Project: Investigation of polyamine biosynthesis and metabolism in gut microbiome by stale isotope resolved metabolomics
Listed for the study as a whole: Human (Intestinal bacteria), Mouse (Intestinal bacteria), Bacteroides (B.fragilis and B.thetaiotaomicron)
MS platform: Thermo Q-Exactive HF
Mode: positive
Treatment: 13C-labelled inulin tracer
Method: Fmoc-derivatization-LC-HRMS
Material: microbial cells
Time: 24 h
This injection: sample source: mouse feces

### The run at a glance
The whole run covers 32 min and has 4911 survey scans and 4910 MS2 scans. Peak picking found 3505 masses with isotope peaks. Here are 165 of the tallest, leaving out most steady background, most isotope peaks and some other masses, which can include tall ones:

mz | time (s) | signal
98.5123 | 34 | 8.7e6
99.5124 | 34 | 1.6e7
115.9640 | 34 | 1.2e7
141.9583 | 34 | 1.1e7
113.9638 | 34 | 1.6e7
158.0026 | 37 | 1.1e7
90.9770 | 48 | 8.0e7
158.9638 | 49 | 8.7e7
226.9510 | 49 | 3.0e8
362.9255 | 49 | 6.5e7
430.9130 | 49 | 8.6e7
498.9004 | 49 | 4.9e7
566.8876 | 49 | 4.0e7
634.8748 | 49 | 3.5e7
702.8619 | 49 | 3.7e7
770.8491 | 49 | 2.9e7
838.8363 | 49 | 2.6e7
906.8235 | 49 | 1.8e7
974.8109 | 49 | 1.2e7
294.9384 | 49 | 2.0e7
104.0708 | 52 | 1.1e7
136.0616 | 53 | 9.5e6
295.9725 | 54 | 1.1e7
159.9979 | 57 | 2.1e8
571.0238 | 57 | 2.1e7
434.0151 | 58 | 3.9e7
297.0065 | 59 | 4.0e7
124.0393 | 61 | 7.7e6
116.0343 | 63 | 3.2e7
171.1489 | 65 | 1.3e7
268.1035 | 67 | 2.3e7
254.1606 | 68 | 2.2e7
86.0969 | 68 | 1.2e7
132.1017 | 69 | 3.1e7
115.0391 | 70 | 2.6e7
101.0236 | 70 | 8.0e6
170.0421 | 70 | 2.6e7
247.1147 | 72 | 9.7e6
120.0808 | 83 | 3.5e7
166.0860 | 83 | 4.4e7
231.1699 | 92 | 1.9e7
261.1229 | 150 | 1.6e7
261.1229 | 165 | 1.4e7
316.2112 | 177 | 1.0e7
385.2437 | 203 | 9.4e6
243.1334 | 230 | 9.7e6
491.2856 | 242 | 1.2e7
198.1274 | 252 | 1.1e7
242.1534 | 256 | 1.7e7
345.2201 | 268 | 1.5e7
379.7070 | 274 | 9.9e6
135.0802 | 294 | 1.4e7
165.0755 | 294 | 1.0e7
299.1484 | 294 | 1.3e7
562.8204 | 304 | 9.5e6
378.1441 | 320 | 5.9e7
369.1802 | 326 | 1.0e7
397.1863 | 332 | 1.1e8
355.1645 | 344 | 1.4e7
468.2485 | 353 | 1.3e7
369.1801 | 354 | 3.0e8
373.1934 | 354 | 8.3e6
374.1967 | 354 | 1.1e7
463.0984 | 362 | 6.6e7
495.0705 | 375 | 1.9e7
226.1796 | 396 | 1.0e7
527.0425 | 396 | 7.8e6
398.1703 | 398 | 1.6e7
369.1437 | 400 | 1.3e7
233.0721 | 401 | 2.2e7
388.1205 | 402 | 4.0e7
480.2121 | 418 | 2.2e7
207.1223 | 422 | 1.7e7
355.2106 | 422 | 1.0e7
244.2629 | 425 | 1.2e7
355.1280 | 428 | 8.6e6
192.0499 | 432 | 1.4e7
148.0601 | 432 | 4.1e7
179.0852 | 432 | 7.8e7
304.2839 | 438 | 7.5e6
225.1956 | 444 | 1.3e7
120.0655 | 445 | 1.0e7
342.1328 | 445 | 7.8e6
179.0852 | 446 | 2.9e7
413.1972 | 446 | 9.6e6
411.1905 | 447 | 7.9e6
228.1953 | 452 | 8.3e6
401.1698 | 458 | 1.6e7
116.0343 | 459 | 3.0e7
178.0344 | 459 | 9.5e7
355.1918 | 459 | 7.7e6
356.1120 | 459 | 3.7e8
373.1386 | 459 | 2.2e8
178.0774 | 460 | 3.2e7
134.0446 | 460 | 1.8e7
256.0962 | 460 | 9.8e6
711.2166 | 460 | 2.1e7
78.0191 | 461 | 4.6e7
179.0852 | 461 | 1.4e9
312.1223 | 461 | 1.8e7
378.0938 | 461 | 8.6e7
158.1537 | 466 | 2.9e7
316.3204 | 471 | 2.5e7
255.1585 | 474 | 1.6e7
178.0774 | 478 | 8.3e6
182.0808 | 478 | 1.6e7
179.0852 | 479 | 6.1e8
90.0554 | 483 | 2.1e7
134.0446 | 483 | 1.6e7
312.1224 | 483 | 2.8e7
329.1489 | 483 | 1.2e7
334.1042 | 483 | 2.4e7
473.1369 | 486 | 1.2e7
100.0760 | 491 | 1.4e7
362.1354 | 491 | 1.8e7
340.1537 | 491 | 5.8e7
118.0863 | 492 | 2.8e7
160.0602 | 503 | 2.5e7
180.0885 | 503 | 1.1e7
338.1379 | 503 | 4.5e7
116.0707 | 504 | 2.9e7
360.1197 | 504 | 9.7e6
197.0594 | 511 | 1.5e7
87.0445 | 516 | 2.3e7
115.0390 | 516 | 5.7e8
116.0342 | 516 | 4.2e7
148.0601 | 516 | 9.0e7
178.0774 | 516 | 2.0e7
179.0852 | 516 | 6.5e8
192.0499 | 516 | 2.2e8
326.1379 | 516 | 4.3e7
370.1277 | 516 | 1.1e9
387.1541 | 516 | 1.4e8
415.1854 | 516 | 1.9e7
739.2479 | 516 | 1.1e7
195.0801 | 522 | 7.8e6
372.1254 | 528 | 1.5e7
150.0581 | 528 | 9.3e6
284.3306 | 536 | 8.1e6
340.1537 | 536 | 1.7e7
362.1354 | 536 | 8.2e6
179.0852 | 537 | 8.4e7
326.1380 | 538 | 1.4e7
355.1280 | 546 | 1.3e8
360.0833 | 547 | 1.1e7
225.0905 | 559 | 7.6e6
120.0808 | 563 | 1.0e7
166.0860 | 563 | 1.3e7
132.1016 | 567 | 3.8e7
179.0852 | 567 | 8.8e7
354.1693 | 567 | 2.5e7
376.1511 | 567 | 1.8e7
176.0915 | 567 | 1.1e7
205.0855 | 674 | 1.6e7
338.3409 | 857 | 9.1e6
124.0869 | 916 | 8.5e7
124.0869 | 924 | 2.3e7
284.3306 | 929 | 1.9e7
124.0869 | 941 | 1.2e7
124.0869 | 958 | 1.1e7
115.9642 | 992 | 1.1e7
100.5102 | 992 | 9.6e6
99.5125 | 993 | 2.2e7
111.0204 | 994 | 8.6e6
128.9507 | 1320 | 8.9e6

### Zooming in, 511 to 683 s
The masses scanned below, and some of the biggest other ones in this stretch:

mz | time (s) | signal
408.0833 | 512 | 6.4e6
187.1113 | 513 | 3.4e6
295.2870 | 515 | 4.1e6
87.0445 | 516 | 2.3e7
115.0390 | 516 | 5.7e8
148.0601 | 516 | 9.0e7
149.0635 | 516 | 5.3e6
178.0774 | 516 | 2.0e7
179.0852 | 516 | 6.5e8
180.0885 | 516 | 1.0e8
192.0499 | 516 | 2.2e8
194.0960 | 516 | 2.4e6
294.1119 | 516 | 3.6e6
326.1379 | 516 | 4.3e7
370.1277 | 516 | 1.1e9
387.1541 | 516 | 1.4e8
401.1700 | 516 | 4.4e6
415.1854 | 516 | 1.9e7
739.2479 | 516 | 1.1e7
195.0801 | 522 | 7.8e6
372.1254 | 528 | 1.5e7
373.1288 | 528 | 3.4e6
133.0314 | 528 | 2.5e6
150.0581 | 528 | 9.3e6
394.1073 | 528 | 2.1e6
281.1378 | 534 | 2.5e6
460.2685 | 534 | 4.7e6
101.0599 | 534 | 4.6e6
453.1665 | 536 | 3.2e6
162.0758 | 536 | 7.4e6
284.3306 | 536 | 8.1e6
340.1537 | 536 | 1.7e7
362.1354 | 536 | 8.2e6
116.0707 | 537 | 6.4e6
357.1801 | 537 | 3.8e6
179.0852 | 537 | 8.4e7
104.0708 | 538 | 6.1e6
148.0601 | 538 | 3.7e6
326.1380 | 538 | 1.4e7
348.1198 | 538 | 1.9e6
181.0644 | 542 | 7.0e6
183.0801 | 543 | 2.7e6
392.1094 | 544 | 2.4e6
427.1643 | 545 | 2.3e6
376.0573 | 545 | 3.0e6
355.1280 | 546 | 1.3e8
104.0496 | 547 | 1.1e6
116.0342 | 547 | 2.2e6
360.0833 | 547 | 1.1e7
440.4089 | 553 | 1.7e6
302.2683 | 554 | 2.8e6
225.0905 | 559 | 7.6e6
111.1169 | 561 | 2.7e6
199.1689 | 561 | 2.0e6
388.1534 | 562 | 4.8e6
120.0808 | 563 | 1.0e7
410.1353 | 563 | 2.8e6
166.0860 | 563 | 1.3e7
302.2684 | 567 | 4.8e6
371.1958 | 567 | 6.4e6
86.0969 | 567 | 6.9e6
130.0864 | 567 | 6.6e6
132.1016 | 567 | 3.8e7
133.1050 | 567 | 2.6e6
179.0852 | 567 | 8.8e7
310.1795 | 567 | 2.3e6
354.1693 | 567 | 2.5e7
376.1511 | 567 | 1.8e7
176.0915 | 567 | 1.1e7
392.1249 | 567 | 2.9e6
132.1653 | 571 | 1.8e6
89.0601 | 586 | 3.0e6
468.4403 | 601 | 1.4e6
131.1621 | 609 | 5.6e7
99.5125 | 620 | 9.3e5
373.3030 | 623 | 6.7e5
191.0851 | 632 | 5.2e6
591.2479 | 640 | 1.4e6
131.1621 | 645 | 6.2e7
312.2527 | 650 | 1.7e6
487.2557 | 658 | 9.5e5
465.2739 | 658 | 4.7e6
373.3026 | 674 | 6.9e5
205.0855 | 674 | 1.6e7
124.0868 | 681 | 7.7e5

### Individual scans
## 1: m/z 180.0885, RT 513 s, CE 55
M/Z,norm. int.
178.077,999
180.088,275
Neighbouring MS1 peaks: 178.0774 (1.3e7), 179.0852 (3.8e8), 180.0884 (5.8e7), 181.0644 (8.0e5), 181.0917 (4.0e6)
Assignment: The ion is C14H11+. What was isolated is the M+1 isotope of that ion.

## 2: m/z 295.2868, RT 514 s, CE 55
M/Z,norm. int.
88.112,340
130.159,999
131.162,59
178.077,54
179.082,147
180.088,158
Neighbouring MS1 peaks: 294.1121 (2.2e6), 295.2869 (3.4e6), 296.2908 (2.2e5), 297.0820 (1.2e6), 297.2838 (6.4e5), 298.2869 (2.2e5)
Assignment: Fragments with one fitting formula: 130.159 C8H20N+, 88.112 C5H14N+.

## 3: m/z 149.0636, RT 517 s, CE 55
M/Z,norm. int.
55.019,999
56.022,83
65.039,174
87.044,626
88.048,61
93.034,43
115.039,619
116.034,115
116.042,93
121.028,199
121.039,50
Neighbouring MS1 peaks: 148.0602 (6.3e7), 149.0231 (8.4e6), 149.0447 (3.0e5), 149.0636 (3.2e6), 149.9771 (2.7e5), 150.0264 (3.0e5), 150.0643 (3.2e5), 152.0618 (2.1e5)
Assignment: C5H10NO4+; most likely C5H9NO4 as [M+H]+. No structure assigned. What was isolated is the M+1 isotope of that ion. (p = 0.92) The spectrum may be mixed.

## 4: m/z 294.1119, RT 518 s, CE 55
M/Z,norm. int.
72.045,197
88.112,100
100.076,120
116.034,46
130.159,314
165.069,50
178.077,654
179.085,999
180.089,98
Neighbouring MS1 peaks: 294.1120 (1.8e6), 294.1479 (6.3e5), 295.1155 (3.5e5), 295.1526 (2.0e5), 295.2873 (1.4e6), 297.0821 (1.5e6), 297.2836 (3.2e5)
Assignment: Ion formula probably C18H16NO3+. (p = 0.52). Class: Fluorenes.
Fragment ions:
179.085 = C14H11+
178.077 = C14H10+•
165.069 = C13H9+
116.034 = C4H6NO3+
72.045 = C3H6NO+
Ranked candidates:
9H-fluoren-9-ylmethyl 2,5-dihydro-1,2-oxazole-3-carboxylate, O=C(OCC1c2ccccc2-c2ccccc21)C1=CCON1 as [M+H]+ 6%
3-(9H-fluoren-9-ylmethoxy)pyrrolidine-2,5-dione, O=C1CC(OCC2c3ccccc3-c3ccccc32)C(=O)N1 as [M+H]+ 5%
O=C(O)CCNC(=O)OCC1c2ccccc2-c2ccccc21 as [M+H-H2O]+ 4%
9H-fluoren-9-ylmethyl 3-oxoazetidine-1-carboxylate, O=C1CN(C(=O)OCC2c3ccccc3-c3ccccc32)C1 as [M+H]+ 4%
not listed 81%

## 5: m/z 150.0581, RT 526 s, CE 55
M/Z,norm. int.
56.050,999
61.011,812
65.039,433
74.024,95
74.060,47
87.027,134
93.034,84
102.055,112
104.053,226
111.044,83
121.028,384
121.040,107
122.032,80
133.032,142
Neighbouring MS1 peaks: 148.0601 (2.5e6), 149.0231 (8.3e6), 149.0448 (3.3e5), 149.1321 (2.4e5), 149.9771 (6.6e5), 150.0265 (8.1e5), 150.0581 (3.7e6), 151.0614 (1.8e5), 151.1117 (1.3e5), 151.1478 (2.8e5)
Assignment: Tentatively Methionine, CSCCC(N)C(=O)O (C5H11NO2S, [M+H]+). (p = 0.54).
Fragment ions:
133.032 = C5H9O2S+ (loss of NH3)
104.053 = C4H10NS+ (loss of CH2O2)
102.055 = C4H8NO2+ (loss of CH4S)
87.027 = C4H7S+ (loss of CH5NO2)
74.060 = C3H8NO+ (loss of C2H4OS)
74.024 = C2H4NO2+ (loss of C3H8S)
65.039 = C5H5+
61.011 = C2H5S+ (loss of C3H7NO2)
56.050 = C3H6N+ (loss of C2H6O2S)
Ranked candidates for C5H11NO2S [M+H]+:
Methionine, CSCCC(N)C(=O)O 54%
not listed 46%

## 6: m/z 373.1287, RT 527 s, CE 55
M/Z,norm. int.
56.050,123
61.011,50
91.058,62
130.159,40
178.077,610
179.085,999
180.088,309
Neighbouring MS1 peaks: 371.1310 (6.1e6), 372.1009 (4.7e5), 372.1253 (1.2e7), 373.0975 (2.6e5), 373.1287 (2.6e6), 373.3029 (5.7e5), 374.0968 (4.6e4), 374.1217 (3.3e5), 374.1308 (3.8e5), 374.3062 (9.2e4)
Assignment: Unknown.

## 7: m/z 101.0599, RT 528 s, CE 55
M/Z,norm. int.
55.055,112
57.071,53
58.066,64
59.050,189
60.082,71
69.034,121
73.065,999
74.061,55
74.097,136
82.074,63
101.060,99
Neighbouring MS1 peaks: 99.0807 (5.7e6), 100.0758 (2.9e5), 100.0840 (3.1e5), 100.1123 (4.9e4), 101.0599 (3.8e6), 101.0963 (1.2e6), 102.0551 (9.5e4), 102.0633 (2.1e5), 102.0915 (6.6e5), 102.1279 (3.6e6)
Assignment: Ion formula probably C5H9O2+. (p = 0.70).
Fragment ions:
101.060 = C5H9O2+ (precursor)
73.065 = C4H9O+ (loss of CO)
69.034 = C4H5O+ (loss of CH4O)
59.050 = C3H7O+ (loss of C2H2O)
57.071 = C4H9+ (loss of CO2)
55.055 = C4H7+ (loss of CH2O2)
Ranked candidates for C5H8O2 [M+H]+:
Acetylacetone, CC(=O)CC(C)=O 29%
not listed 71%

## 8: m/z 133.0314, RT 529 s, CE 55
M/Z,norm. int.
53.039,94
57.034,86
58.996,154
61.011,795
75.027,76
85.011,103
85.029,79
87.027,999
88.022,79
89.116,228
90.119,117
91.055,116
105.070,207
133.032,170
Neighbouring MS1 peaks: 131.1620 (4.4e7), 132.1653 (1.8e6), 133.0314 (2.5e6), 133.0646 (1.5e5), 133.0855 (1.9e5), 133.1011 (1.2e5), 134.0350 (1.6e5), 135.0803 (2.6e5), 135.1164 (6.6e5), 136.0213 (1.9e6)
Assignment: Comes out with scan 5, and the two masses fit one molecule, C5H11NO2S, as [M+H]+ there and [M+H-NH3]+ here. The ion is then C5H9O2S+.
Fragment ions:
133.032 = C5H9O2S+ (precursor)
87.027 = C4H7S+ (loss of CH2O2)
85.029 = C4H5O2+ (loss of CH4S)
85.011 = C4H5S+ (loss of CH4O2)
75.027 = C3H7S+ (loss of C2H2O2)
61.011 = C2H5S+ (loss of C3H4O2)
58.996 = C2H3S+ (loss of C3H6O2)
57.034 = C3H5O+ (loss of C2H4OS)
53.039 = C4H5+ (loss of CH4O2S)
Ranked candidates for C5H8O2S [M+H]+:
3-methylsulfanyloxolan-2-one, CSC1CCOC1=O 42%
not listed 58%

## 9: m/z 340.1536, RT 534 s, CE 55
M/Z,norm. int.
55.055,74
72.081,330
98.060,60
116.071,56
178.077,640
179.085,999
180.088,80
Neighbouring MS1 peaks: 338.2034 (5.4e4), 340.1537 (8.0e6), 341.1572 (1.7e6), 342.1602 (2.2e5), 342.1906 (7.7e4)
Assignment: Tentatively 5-(9H-fluoren-9-ylmethoxycarbonylamino)pentanoic acid, O=C(O)CCCCNC(=O)OCC1c2ccccc2-c2ccccc21 or a related isomer (C20H21NO4, [M+H]+). (p = 0.51). Class: Fluorenes.
Fragment ions:
179.085 = C14H11+
178.077 = C14H10+•
116.071 = C5H10NO2+
98.060 = C5H8NO+
72.081 = C4H10N+
55.055 = C4H7+
Ranked candidates for C20H21NO4 [M+H]+:
5-(9H-fluoren-9-ylmethoxycarbonylamino)pentanoic acid, O=C(O)CCCCNC(=O)OCC1c2ccccc2-c2ccccc21 31%
Fmoc-valine, CC(C)C(NC(=O)OCC1c2ccccc2-c2ccccc21)C(=O)O 7%
not listed 62%

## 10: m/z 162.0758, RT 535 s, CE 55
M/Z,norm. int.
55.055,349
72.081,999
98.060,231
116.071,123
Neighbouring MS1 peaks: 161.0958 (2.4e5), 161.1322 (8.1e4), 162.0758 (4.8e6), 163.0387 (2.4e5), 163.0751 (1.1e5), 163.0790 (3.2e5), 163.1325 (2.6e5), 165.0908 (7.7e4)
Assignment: [M+H]+ of C6H11NO4, probably 2-(carboxyamino)-3-methylbutanoic acid, CC(C)C(NC(=O)O)C(=O)O. (p = 0.71). Class: Carboxylic acids and derivatives.
Fragment ions:
116.071 = C5H10NO2+ (loss of CH2O2)
98.060 = C5H8NO+ (loss of CH2O2 + H2O)
72.081 = C4H10N+ valine immonium
55.055 = C4H7+
Ranked candidates for C6H11NO4 [M+H]+:
2-(carboxyamino)-3-methylbutanoic acid, CC(C)C(NC(=O)O)C(=O)O 71%
not listed 29%

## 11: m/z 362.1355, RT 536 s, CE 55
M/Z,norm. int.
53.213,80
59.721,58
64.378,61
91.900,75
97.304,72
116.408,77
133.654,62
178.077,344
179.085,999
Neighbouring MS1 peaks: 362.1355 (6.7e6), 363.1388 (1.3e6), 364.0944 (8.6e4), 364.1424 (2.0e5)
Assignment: Comes out with scan 9, and the two masses fit one molecule, C20H21NO4, as [M+H]+ there and [M+Na]+ here. So this ion is probably C20H21NNaO4+.
Fragment ions:
179.085 = C14H11+
178.077 = C14H10+•

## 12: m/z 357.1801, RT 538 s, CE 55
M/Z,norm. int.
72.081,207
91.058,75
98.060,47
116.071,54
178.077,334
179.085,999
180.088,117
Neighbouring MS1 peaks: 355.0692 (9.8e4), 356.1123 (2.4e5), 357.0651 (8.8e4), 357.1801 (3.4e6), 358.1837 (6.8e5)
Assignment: Elutes with scan 9, and the two masses fit one molecule, C20H21NO4, as [M+H]+ there and [M+NH4]+ here. From this scan alone: Tentatively Fmoc-valine, CC(C)C(NC(=O)OCC1c2ccccc2-c2ccccc21)C(=O)O or a related isomer (C20H21NO4, [M+NH4]+). (p = 0.51). Class: Fluorenes.
Fragment ions:
179.085 = C14H11+
178.077 = C14H10+•
116.071 = C5H10NO2+
98.060 = C5H8NO+
72.081 = C4H10N+
Ranked candidates for C20H21NO4 [M+NH4]+:
Fmoc-valine, CC(C)C(NC(=O)OCC1c2ccccc2-c2ccccc21)C(=O)O 38%
Fmoc-Nva-OH, CCCC(NC(=O)OCC1c2ccccc2-c2ccccc21)C(=O)O 6%
not listed 56%

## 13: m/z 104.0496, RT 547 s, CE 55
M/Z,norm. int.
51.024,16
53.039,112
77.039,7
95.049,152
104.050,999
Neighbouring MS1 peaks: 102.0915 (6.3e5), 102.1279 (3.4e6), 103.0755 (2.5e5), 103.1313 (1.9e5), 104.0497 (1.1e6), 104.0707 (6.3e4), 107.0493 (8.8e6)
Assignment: The ion is C7H6N+.

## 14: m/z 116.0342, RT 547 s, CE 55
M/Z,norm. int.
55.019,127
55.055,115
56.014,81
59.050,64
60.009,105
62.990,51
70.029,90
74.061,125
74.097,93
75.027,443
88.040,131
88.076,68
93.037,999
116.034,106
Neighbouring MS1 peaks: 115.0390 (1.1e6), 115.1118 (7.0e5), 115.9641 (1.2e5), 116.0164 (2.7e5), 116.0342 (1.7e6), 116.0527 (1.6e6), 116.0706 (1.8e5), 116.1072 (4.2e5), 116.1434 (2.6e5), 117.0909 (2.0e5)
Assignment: Ion formula probably C4H6NO3+. This spectrum alone may not be enough to confirm it. Some main peaks are unassigned, so the spectrum may be mixed. The spectrum may be mixed.

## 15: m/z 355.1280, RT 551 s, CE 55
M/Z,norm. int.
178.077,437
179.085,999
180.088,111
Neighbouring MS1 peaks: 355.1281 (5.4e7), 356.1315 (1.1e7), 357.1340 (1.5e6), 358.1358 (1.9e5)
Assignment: Ranked ion formulas (unconfirmed): C17H21F2N2O2S+, score 0.09.

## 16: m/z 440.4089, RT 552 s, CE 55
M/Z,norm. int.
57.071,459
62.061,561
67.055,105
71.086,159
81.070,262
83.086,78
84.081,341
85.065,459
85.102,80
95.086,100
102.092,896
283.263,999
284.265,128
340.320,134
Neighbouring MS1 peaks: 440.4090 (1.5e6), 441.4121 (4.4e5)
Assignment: C27H54NO3+; most likely C27H53NO3 as [M+H]+. No structure assigned. (p = 0.74).
Fragment ions:
283.263 = C18H35O2+
102.092 = C5H12NO+
95.086 = C7H11+
85.102 = C6H13+
85.065 = C5H9O+
84.081 = C5H10N+
83.086 = C6H11+
81.070 = C6H9+
71.086 = C5H11+
67.055 = C5H7+
62.061 = C2H8NO+
57.071 = C4H9+

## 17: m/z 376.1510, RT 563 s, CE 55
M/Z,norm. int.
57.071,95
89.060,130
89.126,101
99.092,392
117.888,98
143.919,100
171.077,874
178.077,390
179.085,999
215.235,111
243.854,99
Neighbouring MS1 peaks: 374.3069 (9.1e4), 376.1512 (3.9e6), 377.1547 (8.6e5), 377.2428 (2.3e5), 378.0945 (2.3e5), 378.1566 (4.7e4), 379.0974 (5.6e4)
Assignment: The ion is C21H23NNaO4+. Another ion of the same compound would help confirm this.

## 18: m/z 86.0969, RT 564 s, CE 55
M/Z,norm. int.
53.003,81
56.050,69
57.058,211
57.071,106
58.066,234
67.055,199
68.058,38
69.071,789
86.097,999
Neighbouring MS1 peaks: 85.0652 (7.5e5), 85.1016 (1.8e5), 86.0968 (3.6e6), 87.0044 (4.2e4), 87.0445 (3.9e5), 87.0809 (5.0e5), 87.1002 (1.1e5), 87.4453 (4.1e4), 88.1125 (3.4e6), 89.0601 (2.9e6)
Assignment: Neutral losses: NH3 to 69.071, C2H4 to 58.066.

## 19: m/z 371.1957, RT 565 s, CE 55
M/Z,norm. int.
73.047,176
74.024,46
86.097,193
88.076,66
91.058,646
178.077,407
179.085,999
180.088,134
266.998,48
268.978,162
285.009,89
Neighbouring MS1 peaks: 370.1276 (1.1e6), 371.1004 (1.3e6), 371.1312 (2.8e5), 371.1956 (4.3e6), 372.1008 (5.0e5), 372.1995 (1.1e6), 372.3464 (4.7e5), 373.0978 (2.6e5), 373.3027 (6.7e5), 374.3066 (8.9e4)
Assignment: Comes out with scan 17, and the two masses fit one molecule, C21H23NO4, as [M+Na]+ there and [M+NH4]+ here. That would make the ion C21H27N2O4+.
Fragment ions:
179.085 = C14H11+
178.077 = C14H10+•
88.076 = C4H10NO+
86.097 = C5H12N+
74.024 = C2H4NO2+
Ranked candidates for C21H23NO4 [M+NH4]+:
Fmoc-L-leucine, CC(C)CC(NC(=O)OCC1c2ccccc2-c2ccccc21)C(=O)O 27%
FMOC-L-Isoleucine, CCC(C)C(NC(=O)OCC1c2ccccc2-c2ccccc21)C(=O)O 12%
Fmoc-Nle-OH, CCCCC(NC(=O)OCC1c2ccccc2-c2ccccc21)C(=O)O 4%
not listed 57%

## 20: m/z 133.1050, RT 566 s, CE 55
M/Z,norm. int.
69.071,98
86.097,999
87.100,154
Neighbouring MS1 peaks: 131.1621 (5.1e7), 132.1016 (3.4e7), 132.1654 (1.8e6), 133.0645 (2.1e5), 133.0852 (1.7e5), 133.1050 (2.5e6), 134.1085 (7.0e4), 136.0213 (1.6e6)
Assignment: C6H14NO2+; most likely C6H13NO2 as [M+H]+. No structure assigned. (p = 0.74) Class: Carboxylic acids and derivatives. What was isolated is the M+1 isotope of that ion.

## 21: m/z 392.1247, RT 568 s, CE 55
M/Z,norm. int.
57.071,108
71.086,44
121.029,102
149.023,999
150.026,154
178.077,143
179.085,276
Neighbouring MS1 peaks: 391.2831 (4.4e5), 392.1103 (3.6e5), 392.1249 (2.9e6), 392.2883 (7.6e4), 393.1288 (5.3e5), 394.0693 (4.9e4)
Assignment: Appears at about the same time as scan 19, and together they fit one molecule, C21H23NO4, as [M+NH4]+ there and [M+K]+ here. Tentatively Fmoc-L-leucine, CC(C)CC(NC(=O)OCC1c2ccccc2-c2ccccc21)C(=O)O or a related isomer (C21H23NO4, [M+K]+). Another ion of the same compound would help confirm this. (p = 0.51).
Fragment ions:
179.085 = C14H11+
178.077 = C14H10+•
149.023 = C8H5O3+
121.029 = C7H5O2+
71.086 = C5H11+
57.071 = C4H9+

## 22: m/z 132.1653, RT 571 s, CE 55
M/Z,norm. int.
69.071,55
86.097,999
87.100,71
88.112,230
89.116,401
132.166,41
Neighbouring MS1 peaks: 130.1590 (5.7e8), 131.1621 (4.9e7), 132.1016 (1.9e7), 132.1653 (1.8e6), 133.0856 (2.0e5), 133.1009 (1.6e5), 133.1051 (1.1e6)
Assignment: Unknown. The spectrum may be mixed.

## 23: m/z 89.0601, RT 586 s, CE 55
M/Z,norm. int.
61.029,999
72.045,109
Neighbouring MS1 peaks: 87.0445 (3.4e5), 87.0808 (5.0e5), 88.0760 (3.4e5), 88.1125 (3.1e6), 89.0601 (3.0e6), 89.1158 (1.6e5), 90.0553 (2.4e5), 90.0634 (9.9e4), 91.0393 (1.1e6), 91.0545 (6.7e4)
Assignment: C4H9O2+; most likely C4H8O2 as [M+H]+. No structure assigned. (p = 0.76).
Fragment ions:
61.029 = C2H5O2+ (loss of C2H4)
Ranked candidates for C4H8O2 [M+H]+:
Ethyl acetate, CCOC(C)=O 41%
2-methoxy-3-methyloxirane, COC1OC1C 5%
2-methyloxetan-2-ol, CC1(O)CCO1 4%
not listed 50%

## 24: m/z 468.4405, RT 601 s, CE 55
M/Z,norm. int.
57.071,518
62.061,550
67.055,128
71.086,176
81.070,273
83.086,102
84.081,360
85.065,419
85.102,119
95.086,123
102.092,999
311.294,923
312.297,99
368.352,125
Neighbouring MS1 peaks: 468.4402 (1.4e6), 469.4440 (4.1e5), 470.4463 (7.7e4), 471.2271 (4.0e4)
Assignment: C29H58NO3+; most likely C29H57NO3 as [M+H]+. No structure assigned. (p = 0.75).
Fragment ions:
368.352 = C23H46NO2+
102.092 = C5H12NO+
95.086 = C7H11+
85.102 = C6H13+
85.065 = C5H9O+
84.081 = C5H10N+
83.086 = C6H11+
81.070 = C6H9+
71.086 = C5H11+
67.055 = C5H7+
62.061 = C2H8NO+
57.071 = C4H9+
Ranked candidates for C29H57NO3 [M+H]+:
CCCCCCCCCCCCCCCCCC(=O)OCCN1C(C)(C)CC(O)CC1(C)C 10%
not listed 90%

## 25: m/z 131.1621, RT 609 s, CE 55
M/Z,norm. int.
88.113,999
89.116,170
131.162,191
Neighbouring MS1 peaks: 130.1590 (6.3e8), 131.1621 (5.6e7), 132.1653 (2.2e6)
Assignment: The ion is C8H20N+. (p = 0.98) Class: Organonitrogen compounds. What was isolated is the M+1 isotope of that ion.

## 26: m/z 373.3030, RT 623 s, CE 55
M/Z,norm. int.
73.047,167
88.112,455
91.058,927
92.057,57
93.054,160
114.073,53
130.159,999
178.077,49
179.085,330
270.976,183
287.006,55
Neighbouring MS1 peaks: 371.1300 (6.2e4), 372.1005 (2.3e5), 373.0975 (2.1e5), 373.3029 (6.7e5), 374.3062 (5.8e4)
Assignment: Fragments with one fitting formula: 130.159 C8H20N+, 93.054 C3H9O3+, 88.112 C5H14N+.

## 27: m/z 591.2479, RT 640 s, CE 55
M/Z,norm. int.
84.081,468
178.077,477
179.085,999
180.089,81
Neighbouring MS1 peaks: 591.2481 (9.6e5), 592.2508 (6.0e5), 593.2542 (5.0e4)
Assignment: C36H35N2O6+; most likely C36H34N2O6 as [M+H]+. No structure assigned. (p = 0.87). Class: Fluorenes.
Fragment ions:
179.085 = C14H11+
178.077 = C14H10+•
84.081 = C5H10N+
Ranked candidates for C36H34N2O6 [M+H]+:
Fmoc-Lys(Fmoc)-OH, O=C(NCCCCC(NC(=O)OCC1c2ccccc2-c2ccccc21)C(=O)O)OCC1c2ccccc2-c2ccccc21 50%
CC(CCCNC(=O)OCC1c2ccccc2-c2ccccc21)(NC(=O)OCC1c2ccccc2-c2ccccc21)C(=O)O 8%
NCCCCC(NC(=O)OCC1c2ccccc2-c2ccccc21)C(=O)OC(=O)OCC1c2ccccc2-c2ccccc21 4%
NCCCCC(C(=O)O)N(C(=O)OCC1c2ccccc2-c2ccccc21)C(=O)OCC1c2ccccc2-c2ccccc21 4%
not listed 34%

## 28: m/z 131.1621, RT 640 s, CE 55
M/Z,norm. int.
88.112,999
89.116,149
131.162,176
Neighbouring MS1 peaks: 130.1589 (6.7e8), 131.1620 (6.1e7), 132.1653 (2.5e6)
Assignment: The ion is C8H20N+. (p = 0.98) Class: Organonitrogen compounds. What was isolated is the M+1 isotope of that ion.

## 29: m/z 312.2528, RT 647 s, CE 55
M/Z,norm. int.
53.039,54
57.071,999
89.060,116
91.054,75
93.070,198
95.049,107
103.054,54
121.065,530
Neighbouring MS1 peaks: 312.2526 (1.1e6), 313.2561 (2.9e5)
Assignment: Tentatively NP-40, CC(C)(C)CC(C)(C)c1ccc(OCCOCCO)cc1 (C18H30O3, [M+NH4]+). (p = 0.63).
Fragment ions:
121.065 = C8H9O+
103.054 = C8H7+
95.049 = C6H7O+
93.070 = C7H9+
91.054 = C7H7+
57.071 = C4H9+
53.039 = C4H5+
Ranked candidates for C18H30O3 [M+NH4]+:
NP-40, CC(C)(C)CC(C)(C)c1ccc(OCCOCCO)cc1 63%
2-(2-octoxyethoxy)ethoxybenzene, CCCCCCCCOCCOCCOc1ccccc1 14%
not listed 23%

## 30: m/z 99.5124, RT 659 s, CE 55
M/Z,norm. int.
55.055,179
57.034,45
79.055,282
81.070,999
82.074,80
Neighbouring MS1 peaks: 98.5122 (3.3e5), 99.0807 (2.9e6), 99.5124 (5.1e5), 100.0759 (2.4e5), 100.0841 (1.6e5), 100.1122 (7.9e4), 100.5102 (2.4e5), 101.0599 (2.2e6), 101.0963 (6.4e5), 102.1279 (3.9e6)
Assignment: Unassigned. The spectrum may be mixed.

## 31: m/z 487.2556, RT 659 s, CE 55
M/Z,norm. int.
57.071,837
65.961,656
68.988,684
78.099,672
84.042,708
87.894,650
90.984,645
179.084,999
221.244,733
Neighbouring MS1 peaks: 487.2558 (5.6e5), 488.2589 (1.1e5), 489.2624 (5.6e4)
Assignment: Ion formula probably C28H36N2NaO4+. Another ion of the same compound would help confirm this. Some main peaks are unassigned, so the spectrum may be mixed.

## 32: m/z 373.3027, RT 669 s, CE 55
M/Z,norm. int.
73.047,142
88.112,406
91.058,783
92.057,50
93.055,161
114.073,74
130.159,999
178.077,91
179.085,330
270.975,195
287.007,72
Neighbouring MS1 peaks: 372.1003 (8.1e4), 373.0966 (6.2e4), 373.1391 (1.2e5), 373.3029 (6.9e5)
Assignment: Fragments with one fitting formula: 130.159 C8H20N+, 93.055 C3H9O3+, 88.112 C5H14N+.

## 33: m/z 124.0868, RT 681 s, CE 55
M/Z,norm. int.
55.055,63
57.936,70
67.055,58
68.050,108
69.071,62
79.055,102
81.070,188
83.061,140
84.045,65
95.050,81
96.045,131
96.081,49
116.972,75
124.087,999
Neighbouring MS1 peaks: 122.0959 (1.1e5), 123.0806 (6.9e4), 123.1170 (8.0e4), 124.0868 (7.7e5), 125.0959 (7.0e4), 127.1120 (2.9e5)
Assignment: The ion is C6H10N3+.

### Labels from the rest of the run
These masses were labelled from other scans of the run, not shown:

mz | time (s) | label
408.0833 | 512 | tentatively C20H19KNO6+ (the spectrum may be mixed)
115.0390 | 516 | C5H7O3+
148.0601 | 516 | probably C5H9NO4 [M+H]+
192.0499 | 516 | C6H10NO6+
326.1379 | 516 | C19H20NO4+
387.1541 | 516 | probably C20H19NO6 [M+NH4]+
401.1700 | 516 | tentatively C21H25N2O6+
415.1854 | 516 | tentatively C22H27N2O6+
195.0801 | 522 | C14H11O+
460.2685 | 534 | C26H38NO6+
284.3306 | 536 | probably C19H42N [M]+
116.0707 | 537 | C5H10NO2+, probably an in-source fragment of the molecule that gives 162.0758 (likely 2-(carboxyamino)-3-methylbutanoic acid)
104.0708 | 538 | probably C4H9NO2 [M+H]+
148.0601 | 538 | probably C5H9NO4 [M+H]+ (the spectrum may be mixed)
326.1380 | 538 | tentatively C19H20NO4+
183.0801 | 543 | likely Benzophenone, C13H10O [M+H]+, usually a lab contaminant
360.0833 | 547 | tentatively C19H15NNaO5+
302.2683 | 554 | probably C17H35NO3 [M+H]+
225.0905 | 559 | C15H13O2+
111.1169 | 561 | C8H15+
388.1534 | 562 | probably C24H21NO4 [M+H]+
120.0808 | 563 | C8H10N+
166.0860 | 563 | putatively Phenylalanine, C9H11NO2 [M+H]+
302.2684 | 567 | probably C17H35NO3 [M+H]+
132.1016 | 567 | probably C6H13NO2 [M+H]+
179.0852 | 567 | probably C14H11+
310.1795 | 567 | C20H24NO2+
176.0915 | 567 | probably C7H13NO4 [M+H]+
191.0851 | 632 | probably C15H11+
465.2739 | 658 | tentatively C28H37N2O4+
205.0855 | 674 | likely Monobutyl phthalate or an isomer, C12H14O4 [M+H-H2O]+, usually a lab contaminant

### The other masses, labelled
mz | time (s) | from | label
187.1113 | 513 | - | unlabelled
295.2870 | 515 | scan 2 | unlabelled
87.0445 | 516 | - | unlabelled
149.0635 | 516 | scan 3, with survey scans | probably an isotope peak of 148.0601
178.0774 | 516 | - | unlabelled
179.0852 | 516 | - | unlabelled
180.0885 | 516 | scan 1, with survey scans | probably an isotope peak of 179.0852
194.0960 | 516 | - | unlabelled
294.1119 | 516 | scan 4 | tentatively C18H16NO3+
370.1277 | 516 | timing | probably [M+H]+ of the molecule that gives 387.1541 (C20H19NO6)
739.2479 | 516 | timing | probably [2M+H]+ of the molecule that gives 387.1541 (C20H19NO6)
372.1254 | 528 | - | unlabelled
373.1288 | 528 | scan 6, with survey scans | probably an isotope peak of 372.1254
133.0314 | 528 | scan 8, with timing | probably [M+H-NH3]+ of the molecule that gives 150.0581 (tentatively Methionine)
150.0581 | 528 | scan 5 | tentatively Methionine, C5H11NO2S [M+H]+
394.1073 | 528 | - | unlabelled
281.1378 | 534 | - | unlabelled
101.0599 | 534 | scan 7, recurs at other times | tentatively C5H9O2+ (perhaps background, or a peak's tail)
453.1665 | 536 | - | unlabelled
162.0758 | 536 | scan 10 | likely 2-(carboxyamino)-3-methylbutanoic acid, C6H11NO4 [M+H]+
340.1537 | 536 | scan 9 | tentatively 5-(9H-fluoren-9-ylmethoxycarbonylamino)pentanoic acid or an isomer, C20H21NO4 [M+H]+
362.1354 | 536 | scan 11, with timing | probably [M+Na]+ of the molecule that gives 340.1537 (C20H21NO4)
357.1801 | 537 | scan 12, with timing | tentatively Fmoc-valine or an isomer, C20H21NO4 [M+NH4]+, though it may just be [M+NH4]+ of the molecule that gives 340.1537 (C20H21NO4)
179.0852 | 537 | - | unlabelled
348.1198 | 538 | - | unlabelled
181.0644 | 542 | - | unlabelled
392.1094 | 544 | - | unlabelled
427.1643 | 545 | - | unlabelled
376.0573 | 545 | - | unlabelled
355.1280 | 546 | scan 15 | unlabelled
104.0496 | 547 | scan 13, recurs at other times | probably C7H6N+ (perhaps background, or a peak's tail)
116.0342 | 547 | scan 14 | tentatively C4H6NO3+ (the spectrum may be mixed)
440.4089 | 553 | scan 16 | probably C27H53NO3 [M+H]+
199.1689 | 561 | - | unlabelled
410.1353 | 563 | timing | probably [M+Na]+ of the molecule that gives 388.1534 (C24H21NO4)
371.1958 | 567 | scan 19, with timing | probably [M+NH4]+ of the molecule that gives 392.1249 (tentatively Fmoc-L-leucine or an isomer)
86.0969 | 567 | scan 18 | unlabelled
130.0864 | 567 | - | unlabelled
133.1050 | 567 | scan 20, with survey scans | probably an isotope peak of 132.1016
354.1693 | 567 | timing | probably [M+H]+ of the molecule that gives 392.1249 (tentatively Fmoc-L-leucine or an isomer)
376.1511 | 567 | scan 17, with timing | probably [M+Na]+ of the molecule that gives 392.1249 (tentatively Fmoc-L-leucine or an isomer)
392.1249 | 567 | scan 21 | tentatively Fmoc-L-leucine or an isomer, C21H23NO4 [M+K]+
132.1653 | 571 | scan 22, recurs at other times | unlabelled (perhaps background, or a peak's tail)
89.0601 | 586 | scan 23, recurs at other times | probably C4H8O2 [M+H]+ (perhaps background, or a peak's tail)
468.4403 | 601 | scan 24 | probably C29H57NO3 [M+H]+
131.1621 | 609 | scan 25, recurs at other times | perhaps an isotope peak of C8H20N+ (perhaps background, or a peak's tail)
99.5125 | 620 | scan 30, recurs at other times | unlabelled (perhaps background, or a peak's tail)
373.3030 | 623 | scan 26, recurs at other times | unlabelled (perhaps background, or a peak's tail)
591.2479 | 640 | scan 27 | probably C36H34N2O6 [M+H]+
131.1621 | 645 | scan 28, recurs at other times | perhaps an isotope peak of C8H20N+ (perhaps background, or a peak's tail)
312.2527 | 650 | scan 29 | tentatively NP-40, C18H30O3 [M+NH4]+, usually a lab contaminant
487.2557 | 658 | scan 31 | tentatively C28H36N2NaO4+ (the spectrum may be mixed)
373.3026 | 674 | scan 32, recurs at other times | unlabelled (perhaps background, or a peak's tail)
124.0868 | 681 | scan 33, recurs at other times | probably C6H10N3+ (perhaps background, or a peak's tail)

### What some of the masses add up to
- At 516 s, 3 masses probably come from one molecule, C20H19NO6: 387.1541 [M+NH4]+, 370.1277 [M+H]+ and 739.2479 [2M+H]+.
- At 528 s, 2 masses probably come from one molecule, tentatively Methionine (C5H11NO2S): 150.0581 [M+H]+ and 133.0314 [M+H-NH3]+.
- At 536 s, 2 masses probably come from one molecule, likely 2-(carboxyamino)-3-methylbutanoic acid (C6H11NO4): 162.0758 [M+H]+ and 116.0707 fragment.
- At 536 s, 2 masses probably come from one molecule, tentatively 5-(9H-fluoren-9-ylmethoxycarbonylamino)pentanoic acid or an isomer (C20H21NO4): 340.1537 [M+H]+ and 362.1354 [M+Na]+.
- At 562 s, 2 masses probably come from one molecule, C24H21NO4: 388.1534 [M+H]+ and 410.1353 [M+Na]+.
- At 567 s, 4 masses probably come from one molecule, tentatively Fmoc-L-leucine or an isomer (C21H23NO4): 392.1249 [M+K]+, 354.1693 [M+H]+, 376.1511 [M+Na]+ and 371.1958 [M+NH4]+.